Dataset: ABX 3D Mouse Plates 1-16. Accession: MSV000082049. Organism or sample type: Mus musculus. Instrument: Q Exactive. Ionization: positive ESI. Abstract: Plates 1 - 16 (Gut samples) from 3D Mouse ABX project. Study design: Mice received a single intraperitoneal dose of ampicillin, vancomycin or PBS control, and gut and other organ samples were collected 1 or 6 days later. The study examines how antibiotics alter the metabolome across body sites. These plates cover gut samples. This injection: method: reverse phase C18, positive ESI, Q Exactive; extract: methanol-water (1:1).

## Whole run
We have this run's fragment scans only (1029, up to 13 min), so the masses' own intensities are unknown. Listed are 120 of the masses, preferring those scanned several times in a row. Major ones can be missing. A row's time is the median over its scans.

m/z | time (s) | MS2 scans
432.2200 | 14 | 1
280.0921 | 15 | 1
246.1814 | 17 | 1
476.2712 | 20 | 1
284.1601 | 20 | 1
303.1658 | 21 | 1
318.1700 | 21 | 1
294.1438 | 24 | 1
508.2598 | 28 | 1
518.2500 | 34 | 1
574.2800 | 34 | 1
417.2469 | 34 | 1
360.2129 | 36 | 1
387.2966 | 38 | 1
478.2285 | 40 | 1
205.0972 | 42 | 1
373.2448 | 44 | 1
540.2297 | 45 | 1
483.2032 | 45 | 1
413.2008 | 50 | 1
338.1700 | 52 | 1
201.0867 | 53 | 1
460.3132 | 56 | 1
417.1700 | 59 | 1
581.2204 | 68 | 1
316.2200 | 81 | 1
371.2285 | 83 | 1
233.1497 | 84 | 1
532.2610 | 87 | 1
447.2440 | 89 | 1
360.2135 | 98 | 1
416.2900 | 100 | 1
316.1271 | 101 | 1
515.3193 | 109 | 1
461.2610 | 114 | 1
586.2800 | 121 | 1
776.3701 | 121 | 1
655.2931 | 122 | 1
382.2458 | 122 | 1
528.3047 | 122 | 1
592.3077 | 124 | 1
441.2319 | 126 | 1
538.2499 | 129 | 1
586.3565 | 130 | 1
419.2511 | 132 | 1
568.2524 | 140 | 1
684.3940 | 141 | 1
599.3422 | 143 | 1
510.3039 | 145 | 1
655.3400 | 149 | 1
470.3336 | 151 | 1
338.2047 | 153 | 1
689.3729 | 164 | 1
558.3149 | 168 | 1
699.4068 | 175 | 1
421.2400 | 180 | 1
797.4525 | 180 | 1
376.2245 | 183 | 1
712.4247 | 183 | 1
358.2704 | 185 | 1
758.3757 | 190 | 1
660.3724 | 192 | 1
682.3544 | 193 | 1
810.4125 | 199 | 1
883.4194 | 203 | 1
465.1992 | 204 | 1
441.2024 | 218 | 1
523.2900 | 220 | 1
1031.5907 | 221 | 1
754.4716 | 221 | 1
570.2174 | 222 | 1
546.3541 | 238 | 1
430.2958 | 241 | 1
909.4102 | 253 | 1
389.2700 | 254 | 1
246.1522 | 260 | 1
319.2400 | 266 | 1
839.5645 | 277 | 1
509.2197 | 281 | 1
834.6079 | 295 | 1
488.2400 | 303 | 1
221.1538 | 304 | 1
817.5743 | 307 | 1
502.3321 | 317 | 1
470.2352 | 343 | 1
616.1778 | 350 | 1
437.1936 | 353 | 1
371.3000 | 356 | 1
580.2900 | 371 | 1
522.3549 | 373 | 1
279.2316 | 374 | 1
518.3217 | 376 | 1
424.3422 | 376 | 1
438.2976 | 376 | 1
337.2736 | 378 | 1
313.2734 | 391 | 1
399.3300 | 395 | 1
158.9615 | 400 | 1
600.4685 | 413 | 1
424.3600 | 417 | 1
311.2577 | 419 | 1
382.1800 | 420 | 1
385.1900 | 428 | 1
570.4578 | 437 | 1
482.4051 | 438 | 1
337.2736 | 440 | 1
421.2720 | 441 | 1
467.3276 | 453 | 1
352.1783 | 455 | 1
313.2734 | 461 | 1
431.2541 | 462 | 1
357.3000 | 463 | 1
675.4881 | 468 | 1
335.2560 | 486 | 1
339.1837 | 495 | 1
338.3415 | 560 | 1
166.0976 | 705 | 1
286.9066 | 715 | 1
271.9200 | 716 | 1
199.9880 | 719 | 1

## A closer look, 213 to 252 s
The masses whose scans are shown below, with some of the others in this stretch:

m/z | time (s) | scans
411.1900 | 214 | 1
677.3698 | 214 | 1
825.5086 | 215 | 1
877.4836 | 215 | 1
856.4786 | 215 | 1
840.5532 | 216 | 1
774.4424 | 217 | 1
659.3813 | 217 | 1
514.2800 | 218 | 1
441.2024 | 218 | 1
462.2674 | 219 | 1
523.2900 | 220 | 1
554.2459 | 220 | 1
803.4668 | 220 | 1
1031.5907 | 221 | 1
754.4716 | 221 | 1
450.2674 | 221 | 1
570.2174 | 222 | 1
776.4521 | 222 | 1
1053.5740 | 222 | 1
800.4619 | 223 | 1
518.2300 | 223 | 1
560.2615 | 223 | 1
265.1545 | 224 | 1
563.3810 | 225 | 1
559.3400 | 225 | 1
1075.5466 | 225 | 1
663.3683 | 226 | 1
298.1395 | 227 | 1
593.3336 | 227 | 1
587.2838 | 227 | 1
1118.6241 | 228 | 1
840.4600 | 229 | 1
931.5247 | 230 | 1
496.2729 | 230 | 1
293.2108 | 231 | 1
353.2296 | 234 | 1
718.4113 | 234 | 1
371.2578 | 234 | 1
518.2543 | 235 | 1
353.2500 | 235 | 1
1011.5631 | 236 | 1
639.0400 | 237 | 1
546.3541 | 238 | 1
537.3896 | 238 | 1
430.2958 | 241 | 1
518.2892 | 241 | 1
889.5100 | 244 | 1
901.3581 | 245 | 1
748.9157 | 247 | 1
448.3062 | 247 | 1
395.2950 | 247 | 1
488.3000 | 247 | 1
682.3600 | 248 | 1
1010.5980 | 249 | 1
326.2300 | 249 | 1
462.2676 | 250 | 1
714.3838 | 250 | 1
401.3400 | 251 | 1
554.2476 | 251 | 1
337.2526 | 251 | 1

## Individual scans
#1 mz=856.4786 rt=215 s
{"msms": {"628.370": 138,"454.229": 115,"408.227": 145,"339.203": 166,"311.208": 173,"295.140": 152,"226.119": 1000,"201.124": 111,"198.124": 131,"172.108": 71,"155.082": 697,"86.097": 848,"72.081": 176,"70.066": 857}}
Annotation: Small ions: 172.108 C7H14N3O2+, 155.082 C7H11N2O2+, 86.097 C5H12N+, 72.081 C4H10N+, 70.066 C4H8N+. No confident formula. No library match.

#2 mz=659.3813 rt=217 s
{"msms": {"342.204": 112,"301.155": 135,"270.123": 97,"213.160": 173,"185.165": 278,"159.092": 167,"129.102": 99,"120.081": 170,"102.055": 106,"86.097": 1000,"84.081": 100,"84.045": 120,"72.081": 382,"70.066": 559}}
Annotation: Small ions: 159.092 C10H11N2+, 120.081 C8H10N+, 102.055 C4H8NO2+, 86.097 C5H12N+, 84.081 C5H10N+, 84.045 C4H6NO+, 72.081 C4H10N+, 70.066 C4H8N+. No confident formula. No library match.

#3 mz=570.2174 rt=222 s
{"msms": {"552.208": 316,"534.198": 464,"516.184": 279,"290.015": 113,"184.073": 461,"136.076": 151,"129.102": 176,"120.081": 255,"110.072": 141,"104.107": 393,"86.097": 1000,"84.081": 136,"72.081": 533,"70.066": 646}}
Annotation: Neutral losses: H2O to 552.208, 2 H2O to 534.198, 3 H2O to 516.184. Small ions: 120.081 C8H10N+, 110.072 C5H8N3+, 104.107 C5H14NO+, 86.097 C5H12N+, 84.081 C5H10N+, 72.081 C4H10N+, 70.066 C4H8N+. Candidate ion formulas, none certain: C31H32N5O4S+, score 0.16. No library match.

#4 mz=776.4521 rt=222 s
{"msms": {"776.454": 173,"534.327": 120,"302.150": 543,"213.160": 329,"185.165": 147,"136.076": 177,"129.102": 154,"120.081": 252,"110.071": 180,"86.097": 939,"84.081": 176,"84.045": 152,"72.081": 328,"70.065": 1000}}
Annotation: Ion C36H63N7NaO10+, likely [M+Na]+ of C36H63N7O10; structure open. Another ion of the same compound would help confirm this. Confidence 0.87.
Annotated peaks:
- 70.065 C4H8N+
- 72.081 C4H10N+
- 84.045 C4H6NO+
- 84.081 C5H10N+
- 86.097 C5H12N+
- 110.071 C5H8N3+
- 120.081 C8H10N+
- 136.076 C8H10NO+
- 185.165 C10H21N2O+
- 213.160 C11H21N2O2+
- 302.150 C16H20N3O3+
- 776.454 C36H63N7NaO10+ (precursor)

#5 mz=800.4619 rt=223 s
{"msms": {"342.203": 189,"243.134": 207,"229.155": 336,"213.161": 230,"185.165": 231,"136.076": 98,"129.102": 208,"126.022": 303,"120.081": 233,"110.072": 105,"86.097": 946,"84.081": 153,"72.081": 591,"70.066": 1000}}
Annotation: Small ions: 136.076 C8H10NO+, 120.081 C8H10N+, 86.097 C5H12N+, 84.081 C5H10N+, 72.081 C4H10N+, 70.066 C4H8N+. No confident formula. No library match.

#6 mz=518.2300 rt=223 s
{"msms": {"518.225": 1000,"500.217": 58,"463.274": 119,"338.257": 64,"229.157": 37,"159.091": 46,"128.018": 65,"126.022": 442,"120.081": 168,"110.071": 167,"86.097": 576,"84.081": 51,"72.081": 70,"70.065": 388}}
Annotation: Small ions: 159.091 C10H11N2+, 120.081 C8H10N+, 110.071 C5H8N3+, 86.097 C5H12N+, 84.081 C5H10N+, 72.081 C4H10N+, 70.065 C4H8N+. No confident formula. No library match.

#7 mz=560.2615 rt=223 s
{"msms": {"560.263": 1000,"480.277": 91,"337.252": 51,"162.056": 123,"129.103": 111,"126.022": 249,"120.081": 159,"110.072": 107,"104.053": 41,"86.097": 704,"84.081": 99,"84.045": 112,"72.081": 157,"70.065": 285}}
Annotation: Small ions: 120.081 C8H10N+, 110.072 C5H8N3+, 86.097 C5H12N+, 84.081 C5H10N+, 84.045 C4H6NO+, 72.081 C4H10N+, 70.065 C4H8N+. No confident formula. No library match.

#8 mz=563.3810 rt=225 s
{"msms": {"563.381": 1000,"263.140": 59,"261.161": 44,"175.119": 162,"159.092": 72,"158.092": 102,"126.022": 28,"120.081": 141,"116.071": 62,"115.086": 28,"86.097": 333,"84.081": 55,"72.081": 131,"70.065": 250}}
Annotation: Tentative composition C30H51N4O6+. Confidence 0.69.
Annotated peaks:
- 70.065 C4H8N+
- 72.081 C4H10N+
- 84.081 C5H10N+
- 86.097 C5H12N+
- 115.086 C5H11N2O+
- 116.071 C5H10NO2+
- 120.081 C8H10N+
- 158.092 C6H12N3O2+
- 159.092 C10H11N2+
- 175.119 C6H15N4O2+
- 261.161 C15H21N2O2+
- 263.140 C14H19N2O3+
- 563.381 C30H51N4O6+ (precursor)

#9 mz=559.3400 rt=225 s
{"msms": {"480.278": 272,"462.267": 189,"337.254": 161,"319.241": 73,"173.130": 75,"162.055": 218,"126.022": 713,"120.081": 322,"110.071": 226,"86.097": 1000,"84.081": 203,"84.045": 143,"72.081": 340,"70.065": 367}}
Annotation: Small ions: 120.081 C8H10N+, 110.071 C5H8N3+, 86.097 C5H12N+, 84.081 C5H10N+, 84.045 C4H6NO+, 72.081 C4H10N+, 70.065 C4H8N+. No confident formula. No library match.

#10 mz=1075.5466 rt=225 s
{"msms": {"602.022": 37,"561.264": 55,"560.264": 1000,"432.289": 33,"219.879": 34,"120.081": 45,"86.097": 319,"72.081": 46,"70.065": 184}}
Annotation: Small ions: 86.097 C5H12N+, 70.065 C4H8N+. No confident formula. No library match.

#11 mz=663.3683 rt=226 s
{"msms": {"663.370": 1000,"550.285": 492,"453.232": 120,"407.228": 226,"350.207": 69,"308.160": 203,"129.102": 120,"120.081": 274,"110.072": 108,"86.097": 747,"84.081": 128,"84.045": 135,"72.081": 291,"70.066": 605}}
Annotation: Ion C30H52N6NaO9+, likely [M+Na]+ of C30H52N6O9; structure open. Another ion of the same compound would help confirm this. Confidence 0.72.
Annotated peaks:
- 70.066 C4H8N+
- 72.081 C4H10N+
- 84.045 C4H6NO+
- 84.081 C5H10N+
- 86.097 C5H12N+
- 110.072 C5H8N3+
- 120.081 C8H10N+
- 308.160 C15H22N3O4+
- 350.207 C18H28N3O4+
- 663.370 C30H52N6NaO9+ (precursor)

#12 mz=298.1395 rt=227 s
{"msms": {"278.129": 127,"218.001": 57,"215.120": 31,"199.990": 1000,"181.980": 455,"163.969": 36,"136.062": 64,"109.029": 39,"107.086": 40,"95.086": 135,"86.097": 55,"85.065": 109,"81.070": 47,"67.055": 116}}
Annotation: Small ions: 136.062 C5H6N5+, 95.086 C7H11+, 86.097 C5H12N+, 85.065 C5H9O+, 67.055 C5H7+. No confident formula. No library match.

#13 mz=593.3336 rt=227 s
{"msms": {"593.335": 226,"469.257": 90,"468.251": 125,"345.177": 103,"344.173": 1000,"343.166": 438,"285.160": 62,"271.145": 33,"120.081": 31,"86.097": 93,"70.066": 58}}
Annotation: Ion C33H45N4O6+, likely [M+H]+ of C33H44N4O6; structure open. Confidence 0.74. Likely class: Tetrapyrroles and derivatives.
Candidates for C33H44N4O6 [M+H]+, with the chance of each:
- CCC1=C(C)C(Cc2[nH]c(C=C3N=C(CC4NC(=O)C(C)C4CC)C(C)=C3CCC(=O)O)c(CCC(=O)O)c2C)NC1=O (in silico): 0.16
- not listed: 0.84
Annotated peaks:
- 70.066 C4H8N+
- 86.097 C5H12N+
- 285.160 C17H21N2O2+
- 343.166 C19H23N2O4+
- 344.173 C19H24N2O4+•
- 468.251 C26H34N3O5+ (loss of C7H11NO)
- 593.335 C33H45N4O6+ (precursor)

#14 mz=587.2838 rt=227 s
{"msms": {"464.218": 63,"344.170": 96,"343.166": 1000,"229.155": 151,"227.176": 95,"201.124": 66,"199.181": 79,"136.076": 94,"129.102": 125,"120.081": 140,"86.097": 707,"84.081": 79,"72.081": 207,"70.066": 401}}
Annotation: Ion C33H39N4O6+, likely [M+H]+ of C33H38N4O6; structure open. Confidence 0.82.
Annotated peaks:
- 70.066 C4H8N+
- 72.081 C4H10N+
- 84.081 C5H10N+
- 86.097 C5H12N+
- 120.081 C8H10N+
- 136.076 C8H10NO+
- 199.181 C11H23N2O+
- 201.124 C9H17N2O3+
- 227.176 C12H23N2O2+
- 229.155 C11H21N2O3+
- 343.166 C19H23N2O4+
- 464.218 C26H30N3O5+ (loss of C7H9NO)

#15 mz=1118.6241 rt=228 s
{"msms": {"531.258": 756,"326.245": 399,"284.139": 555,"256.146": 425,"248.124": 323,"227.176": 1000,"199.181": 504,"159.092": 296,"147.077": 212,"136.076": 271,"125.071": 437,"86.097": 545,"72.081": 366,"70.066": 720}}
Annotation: Tentative composition C56H84N11O13+. Confidence 0.77.
Annotated peaks:
- 70.066 C4H8N+
- 72.081 C4H10N+
- 86.097 C5H12N+
- 125.071 C6H9N2O+
- 136.076 C8H10NO+
- 147.077 C5H11N2O3+
- 159.092 C10H11N2+
- 199.181 C11H23N2O+
- 227.176 C12H23N2O2+
- 248.124 C9H18N3O5+
- 256.146 C15H18N3O+
- 284.139 C16H18N3O2+
- 326.245 C17H32N3O3+

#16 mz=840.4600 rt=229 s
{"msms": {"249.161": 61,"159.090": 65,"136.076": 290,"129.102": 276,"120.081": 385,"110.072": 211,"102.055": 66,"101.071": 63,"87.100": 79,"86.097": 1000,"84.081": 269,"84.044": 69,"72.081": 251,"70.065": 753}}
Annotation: Tentative composition C41H62N9O10+. Another ion of the same compound would help confirm this. Confidence 0.52.
Annotated peaks:
- 70.065 C4H8N+
- 72.081 C4H10N+
- 84.044 C4H6NO+
- 84.081 C5H10N+
- 86.097 C5H12N+
- 101.071 C4H9N2O+
- 102.055 C4H8NO2+
- 110.072 C5H8N3+
- 120.081 C8H10N+
- 136.076 C8H10NO+
- 249.161 C14H21N2O2+

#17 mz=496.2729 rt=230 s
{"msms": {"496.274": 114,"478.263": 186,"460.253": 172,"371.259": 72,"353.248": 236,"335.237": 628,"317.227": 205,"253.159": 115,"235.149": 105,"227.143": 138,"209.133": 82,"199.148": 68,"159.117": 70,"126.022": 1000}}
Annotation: [M+H-H2O]+ of C26H43NO7S; a weak lead is 7-oxo-taurodeoxycholate, CC(CCC(=O)NCCS(=O)(=O)O)C1CCC2C3C(=O)CC4CC(O)CCC4(C)C3CC(O)C12C or something close to it. Confidence 0.52. Likely class: Steroids and steroid derivatives.
Candidates, with the chance of each:
- 7-oxo-taurodeoxycholate, CC(CCC(=O)NCCS(=O)(=O)O)C1CCC2C3C(=O)CC4CC(O)CCC4(C)C3CC(O)C12C as [M+H-H2O]+: 0.28
- CC(CCC(=O)NCCS(=O)(=O)O)C1CCC2C3=CCC4CC(O)CCC4(C)C3CC(=O)C21C as [M+H]+ (in silico): 0.09
- not listed: 0.63
Annotated peaks:
- 126.022 C2H8NO3S+
- 159.117 C12H15+
- 199.148 C15H19+
- 209.133 C16H17+
- 227.143 C16H19O+
- 235.149 C18H19+
- 253.159 C18H21O+
- 317.227 C24H29+
- 335.237 C24H31O+
- 353.248 C24H33O2+
- 371.259 C24H35O3+ (loss of C2H7NO3S)
- 460.253 C26H38NO4S+ (loss of 2 H2O)
- 478.263 C26H40NO5S+ (loss of H2O)
- 496.274 C26H42NO6S+ (precursor)

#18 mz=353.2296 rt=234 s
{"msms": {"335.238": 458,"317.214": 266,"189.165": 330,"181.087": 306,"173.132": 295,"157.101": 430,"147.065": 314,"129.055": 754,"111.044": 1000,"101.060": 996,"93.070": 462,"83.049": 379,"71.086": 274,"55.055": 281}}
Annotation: Small ions: 173.132 C13H17+, 157.101 C12H13+, 129.055 C6H9O3+, 111.044 C6H7O2+, 101.060 C5H9O2+, 93.070 C7H9+, 83.049 C5H7O+, 71.086 C5H11+, 55.055 C4H7+. No confident formula. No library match.

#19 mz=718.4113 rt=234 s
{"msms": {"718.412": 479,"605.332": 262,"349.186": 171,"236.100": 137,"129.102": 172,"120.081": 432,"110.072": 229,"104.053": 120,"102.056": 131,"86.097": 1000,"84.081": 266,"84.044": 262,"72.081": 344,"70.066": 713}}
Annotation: Small ions: 120.081 C8H10N+, 110.072 C5H8N3+, 102.056 C4H8NO2+, 86.097 C5H12N+, 84.081 C5H10N+, 84.044 C4H6NO+, 72.081 C4H10N+, 70.066 C4H8N+. No confident formula. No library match.

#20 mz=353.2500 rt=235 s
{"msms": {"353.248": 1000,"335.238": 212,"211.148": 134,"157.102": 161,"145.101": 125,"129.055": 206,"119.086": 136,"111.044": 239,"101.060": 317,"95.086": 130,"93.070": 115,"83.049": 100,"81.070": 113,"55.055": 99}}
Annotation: Tentative composition C24H33O2+. Confidence 0.66.
Annotated peaks:
- 55.055 C4H7+
- 81.070 C6H9+
- 83.049 C5H7O+
- 93.070 C7H9+
- 95.086 C7H11+
- 101.060 C5H9O2+
- 111.044 C6H7O2+
- 119.086 C9H11+
- 145.101 C11H13+
- 157.102 C12H13+ (loss of C12H20O2)
- 211.148 C16H19+ (loss of C8H14O2)
- 335.238 C24H31O+ (loss of H2O)
- 353.248 C24H33O2+ (precursor)

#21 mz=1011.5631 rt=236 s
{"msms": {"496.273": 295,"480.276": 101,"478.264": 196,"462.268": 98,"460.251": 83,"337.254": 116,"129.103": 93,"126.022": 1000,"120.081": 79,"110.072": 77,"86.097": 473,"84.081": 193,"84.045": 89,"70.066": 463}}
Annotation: Small ions: 120.081 C8H10N+, 86.097 C5H12N+, 84.081 C5H10N+, 84.045 C4H6NO+, 70.066 C4H8N+. No confident formula. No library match.

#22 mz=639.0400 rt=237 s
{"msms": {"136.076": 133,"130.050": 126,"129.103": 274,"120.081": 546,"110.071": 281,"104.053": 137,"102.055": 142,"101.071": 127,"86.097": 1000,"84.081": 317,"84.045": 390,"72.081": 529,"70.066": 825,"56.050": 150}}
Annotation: Small ions: 136.076 C8H10NO+, 130.050 C5H8NO3+, 120.081 C8H10N+, 110.071 C5H8N3+, 102.055 C4H8NO2+, 101.071 C4H9N2O+, 86.097 C5H12N+, 84.081 C5H10N+, 84.045 C4H6NO+, 72.081 C4H10N+, 70.066 C4H8N+, 56.050 C3H6N+. No confident formula. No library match.

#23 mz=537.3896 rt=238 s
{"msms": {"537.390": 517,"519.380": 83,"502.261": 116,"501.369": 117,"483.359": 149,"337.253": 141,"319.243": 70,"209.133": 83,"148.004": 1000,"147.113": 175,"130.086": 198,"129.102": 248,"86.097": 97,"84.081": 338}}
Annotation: [M+H]+ of C30H52N2O6; probably Lys-CA, CC(CCC(=O)NC(CCCCN)C(=O)O)C1CCC2C3C(O)CC4CC(O)CCC4(C)C3CC(O)C12C or a near isomer. Confidence 0.82. Likely class: Steroids and steroid derivatives.
Candidates for C30H52N2O6 [M+H]+, with the chance of each:
- Lys-CA, CC(CCC(=O)NC(CCCCN)C(=O)O)C1CCC2C3C(O)CC4CC(O)CCC4(C)C3CC(O)C12C: 0.31
- not listed: 0.69
Annotated peaks:
- 84.081 C5H10N+
- 86.097 C5H12N+
- 130.086 C6H12NO2+
- 147.113 C6H15N2O2+
- 209.133 C16H17+
- 483.359 C30H47N2O3+ (loss of 3 H2O)
- 501.369 C30H49N2O4+ (loss of 2 H2O)
- 519.380 C30H51N2O5+ (loss of H2O)
- 537.390 C30H53N2O6+ (precursor)

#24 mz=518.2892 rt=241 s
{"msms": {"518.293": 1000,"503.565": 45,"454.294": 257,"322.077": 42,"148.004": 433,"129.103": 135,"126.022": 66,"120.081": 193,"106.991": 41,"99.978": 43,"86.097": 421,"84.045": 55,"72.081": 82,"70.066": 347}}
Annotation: Tentative composition C27H45NNaO5S+. Confidence 0.54.
Candidates for C27H45NO5S [M+Na]+, with the chance of each:
- CC(CCC(=O)NCCS(=O)(=O)O)C1CCC2C3CCC4CC(C=O)CCC4(C)C3CCC12C (in silico): 0.17
- not listed: 0.83
Annotated peaks:
- 70.066 C4H8N+
- 72.081 C4H10N+
- 84.045 C4H6NO+
- 86.097 C5H12N+
- 120.081 C8H10N+
- 126.022 C2H8NO3S+
- 148.004 C2H7NNaO3S+
- 454.294 C26H41NNaO4+ (loss of CH4OS)
- 518.293 C27H45NNaO5S+ (precursor)

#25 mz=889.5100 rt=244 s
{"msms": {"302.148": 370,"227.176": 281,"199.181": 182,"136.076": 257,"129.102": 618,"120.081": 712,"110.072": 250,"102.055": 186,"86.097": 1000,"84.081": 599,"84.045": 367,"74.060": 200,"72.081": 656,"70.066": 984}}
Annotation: Small ions: 136.076 C8H10NO+, 120.081 C8H10N+, 102.055 C4H8NO2+, 86.097 C5H12N+, 84.081 C5H10N+, 84.045 C4H6NO+, 74.060 C3H8NO+, 72.081 C4H10N+, 70.066 C4H8N+. No confident formula. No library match.

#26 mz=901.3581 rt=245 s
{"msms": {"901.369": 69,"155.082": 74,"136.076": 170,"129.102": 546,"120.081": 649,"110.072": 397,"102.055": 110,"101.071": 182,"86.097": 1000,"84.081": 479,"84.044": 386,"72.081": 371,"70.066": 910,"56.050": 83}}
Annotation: Small ions: 155.082 C7H11N2O2+, 136.076 C8H10NO+, 120.081 C8H10N+, 110.072 C5H8N3+, 102.055 C4H8NO2+, 101.071 C4H9N2O+, 86.097 C5H12N+, 84.081 C5H10N+, 84.044 C4H6NO+, 72.081 C4H10N+, 70.066 C4H8N+, 56.050 C3H6N+. No confident formula. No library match.

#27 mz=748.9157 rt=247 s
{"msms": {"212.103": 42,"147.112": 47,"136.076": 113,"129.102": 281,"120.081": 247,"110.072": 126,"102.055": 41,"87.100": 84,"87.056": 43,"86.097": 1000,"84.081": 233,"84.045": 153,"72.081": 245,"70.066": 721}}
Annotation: Small ions: 136.076 C8H10NO+, 120.081 C8H10N+, 110.072 C5H8N3+, 86.097 C5H12N+, 84.081 C5H10N+, 84.045 C4H6NO+, 72.081 C4H10N+, 70.066 C4H8N+. No confident formula. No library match.

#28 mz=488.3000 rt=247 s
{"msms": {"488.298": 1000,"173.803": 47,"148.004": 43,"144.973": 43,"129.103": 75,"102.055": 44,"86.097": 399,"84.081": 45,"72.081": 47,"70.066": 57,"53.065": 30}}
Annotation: Small ions: 102.055 C4H8NO2+, 86.097 C5H12N+, 84.081 C5H10N+, 72.081 C4H10N+, 70.066 C4H8N+. No confident formula. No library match.

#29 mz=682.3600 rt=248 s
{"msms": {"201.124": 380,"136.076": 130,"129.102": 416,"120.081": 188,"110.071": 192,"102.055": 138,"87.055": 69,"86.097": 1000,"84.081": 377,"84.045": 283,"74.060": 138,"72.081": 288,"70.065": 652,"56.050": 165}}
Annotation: Small ions: 136.076 C8H10NO+, 120.081 C8H10N+, 110.071 C5H8N3+, 102.055 C4H8NO2+, 87.055 C3H7N2O+, 86.097 C5H12N+, 84.081 C5H10N+, 84.045 C4H6NO+, 74.060 C3H8NO+, 72.081 C4H10N+, 70.065 C4H8N+, 56.050 C3H6N+. No confident formula. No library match.

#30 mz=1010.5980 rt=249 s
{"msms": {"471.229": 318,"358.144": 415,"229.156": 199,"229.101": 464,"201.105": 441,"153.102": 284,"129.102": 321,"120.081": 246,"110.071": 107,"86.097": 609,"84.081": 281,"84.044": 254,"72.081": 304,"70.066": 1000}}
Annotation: Small ions: 153.102 C8H13N2O+, 120.081 C8H10N+, 110.071 C5H8N3+, 86.097 C5H12N+, 84.081 C5H10N+, 84.044 C4H6NO+, 72.081 C4H10N+, 70.066 C4H8N+. No confident formula. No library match.

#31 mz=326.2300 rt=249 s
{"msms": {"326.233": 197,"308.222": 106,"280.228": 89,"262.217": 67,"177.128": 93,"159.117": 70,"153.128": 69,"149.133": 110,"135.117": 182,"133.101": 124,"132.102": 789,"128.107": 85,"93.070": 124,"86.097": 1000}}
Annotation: Small ions: 132.102 C6H14NO2+, 128.107 C7H14NO+, 93.070 C7H9+, 86.097 C5H12N+. No confident formula. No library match.

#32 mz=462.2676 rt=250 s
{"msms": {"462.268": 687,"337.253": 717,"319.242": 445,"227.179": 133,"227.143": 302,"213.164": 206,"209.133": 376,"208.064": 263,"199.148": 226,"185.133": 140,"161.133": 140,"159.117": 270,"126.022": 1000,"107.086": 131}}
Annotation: Tentative composition C26H40NO4S+. Confidence 0.64.
Annotated peaks:
- 107.086 C8H11+
- 126.022 C2H8NO3S+
- 159.117 C12H15+
- 161.133 C12H17+
- 185.133 C14H17+
- 199.148 C15H19+
- 208.064 C7H14NO4S+
- 209.133 C16H17+
- 213.164 C16H21+
- 227.143 C16H19O+
- 227.179 C17H23+
- 319.242 C24H31+
- 337.253 C24H33O+ (loss of C2H7NO3S)
- 462.268 C26H40NO4S+ (precursor)

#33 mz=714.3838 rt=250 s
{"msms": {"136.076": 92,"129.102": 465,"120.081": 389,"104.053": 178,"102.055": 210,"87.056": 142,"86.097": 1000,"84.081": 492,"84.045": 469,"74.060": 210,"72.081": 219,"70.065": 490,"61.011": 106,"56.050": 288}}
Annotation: Small ions: 136.076 C8H10NO+, 120.081 C8H10N+, 102.055 C4H8NO2+, 87.056 C3H7N2O+, 86.097 C5H12N+, 84.081 C5H10N+, 84.045 C4H6NO+, 74.060 C3H8NO+, 72.081 C4H10N+, 70.065 C4H8N+, 56.050 C3H6N+. No confident formula. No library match.

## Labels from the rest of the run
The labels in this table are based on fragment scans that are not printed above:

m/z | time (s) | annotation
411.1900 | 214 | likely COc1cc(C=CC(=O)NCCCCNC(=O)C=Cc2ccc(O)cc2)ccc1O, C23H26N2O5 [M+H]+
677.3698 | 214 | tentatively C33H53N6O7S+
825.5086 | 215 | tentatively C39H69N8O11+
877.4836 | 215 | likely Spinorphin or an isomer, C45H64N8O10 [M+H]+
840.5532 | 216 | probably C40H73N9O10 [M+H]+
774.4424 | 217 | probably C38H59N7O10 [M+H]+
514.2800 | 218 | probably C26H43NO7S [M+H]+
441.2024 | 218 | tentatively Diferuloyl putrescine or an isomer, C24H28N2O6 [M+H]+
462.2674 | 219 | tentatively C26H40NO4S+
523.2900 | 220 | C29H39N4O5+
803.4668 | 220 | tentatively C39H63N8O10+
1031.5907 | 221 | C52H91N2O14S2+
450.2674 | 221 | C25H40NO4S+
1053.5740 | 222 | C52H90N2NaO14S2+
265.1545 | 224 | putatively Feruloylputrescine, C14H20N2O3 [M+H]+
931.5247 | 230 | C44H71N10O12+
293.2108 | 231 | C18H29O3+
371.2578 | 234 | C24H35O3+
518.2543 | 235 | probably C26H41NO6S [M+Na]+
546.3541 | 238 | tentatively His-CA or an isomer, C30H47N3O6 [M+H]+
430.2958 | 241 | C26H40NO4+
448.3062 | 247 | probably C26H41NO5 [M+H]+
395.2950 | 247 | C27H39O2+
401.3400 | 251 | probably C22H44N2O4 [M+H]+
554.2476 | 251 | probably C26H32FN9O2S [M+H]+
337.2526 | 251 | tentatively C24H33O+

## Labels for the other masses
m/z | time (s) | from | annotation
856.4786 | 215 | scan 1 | unassigned
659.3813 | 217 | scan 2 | unassigned
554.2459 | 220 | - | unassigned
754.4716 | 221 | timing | probably [M+H]+ of the molecule that gives 776.4521 (C36H63N7O10)
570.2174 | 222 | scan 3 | unassigned
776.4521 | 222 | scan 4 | probably C36H63N7O10 [M+Na]+
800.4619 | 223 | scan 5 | unassigned
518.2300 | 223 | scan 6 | unassigned
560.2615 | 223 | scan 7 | unassigned
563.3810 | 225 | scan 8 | tentatively C30H51N4O6+
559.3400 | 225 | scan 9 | unassigned
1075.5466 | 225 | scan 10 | unassigned
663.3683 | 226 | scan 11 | probably C30H52N6O9 [M+Na]+
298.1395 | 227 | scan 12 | unassigned
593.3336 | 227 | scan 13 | probably C33H44N4O6 [M+H]+
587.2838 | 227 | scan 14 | probably C33H38N4O6 [M+H]+
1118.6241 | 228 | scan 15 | tentatively C56H84N11O13+
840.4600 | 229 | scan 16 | tentatively C41H62N9O10+
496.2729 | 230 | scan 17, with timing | tentatively 7-oxo-taurodeoxycholate or an isomer, C26H43NO7S [M+H-H2O]+, though it may just be [M+H]+ of the molecule that gives 518.2543 (C26H41NO6S)
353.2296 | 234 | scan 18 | unassigned
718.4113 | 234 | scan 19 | unassigned
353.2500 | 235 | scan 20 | tentatively C24H33O2+
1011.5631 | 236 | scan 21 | unassigned
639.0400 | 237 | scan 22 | unassigned
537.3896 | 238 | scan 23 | likely Lys-CA or an isomer, C30H52N2O6 [M+H]+
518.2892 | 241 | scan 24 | tentatively C27H45NNaO5S+
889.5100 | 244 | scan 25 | unassigned
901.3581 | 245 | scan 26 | unassigned
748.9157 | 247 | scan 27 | unassigned
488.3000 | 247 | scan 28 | unassigned
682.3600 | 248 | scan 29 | unassigned
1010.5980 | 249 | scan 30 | unassigned
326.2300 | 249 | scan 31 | unassigned
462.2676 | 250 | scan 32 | tentatively C26H40NO4S+
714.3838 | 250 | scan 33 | unassigned

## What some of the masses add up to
- At 222 s, 2 masses probably come from one molecule, C36H63N7O10: 776.4521 [M+Na]+ and 754.4716 [M+H]+.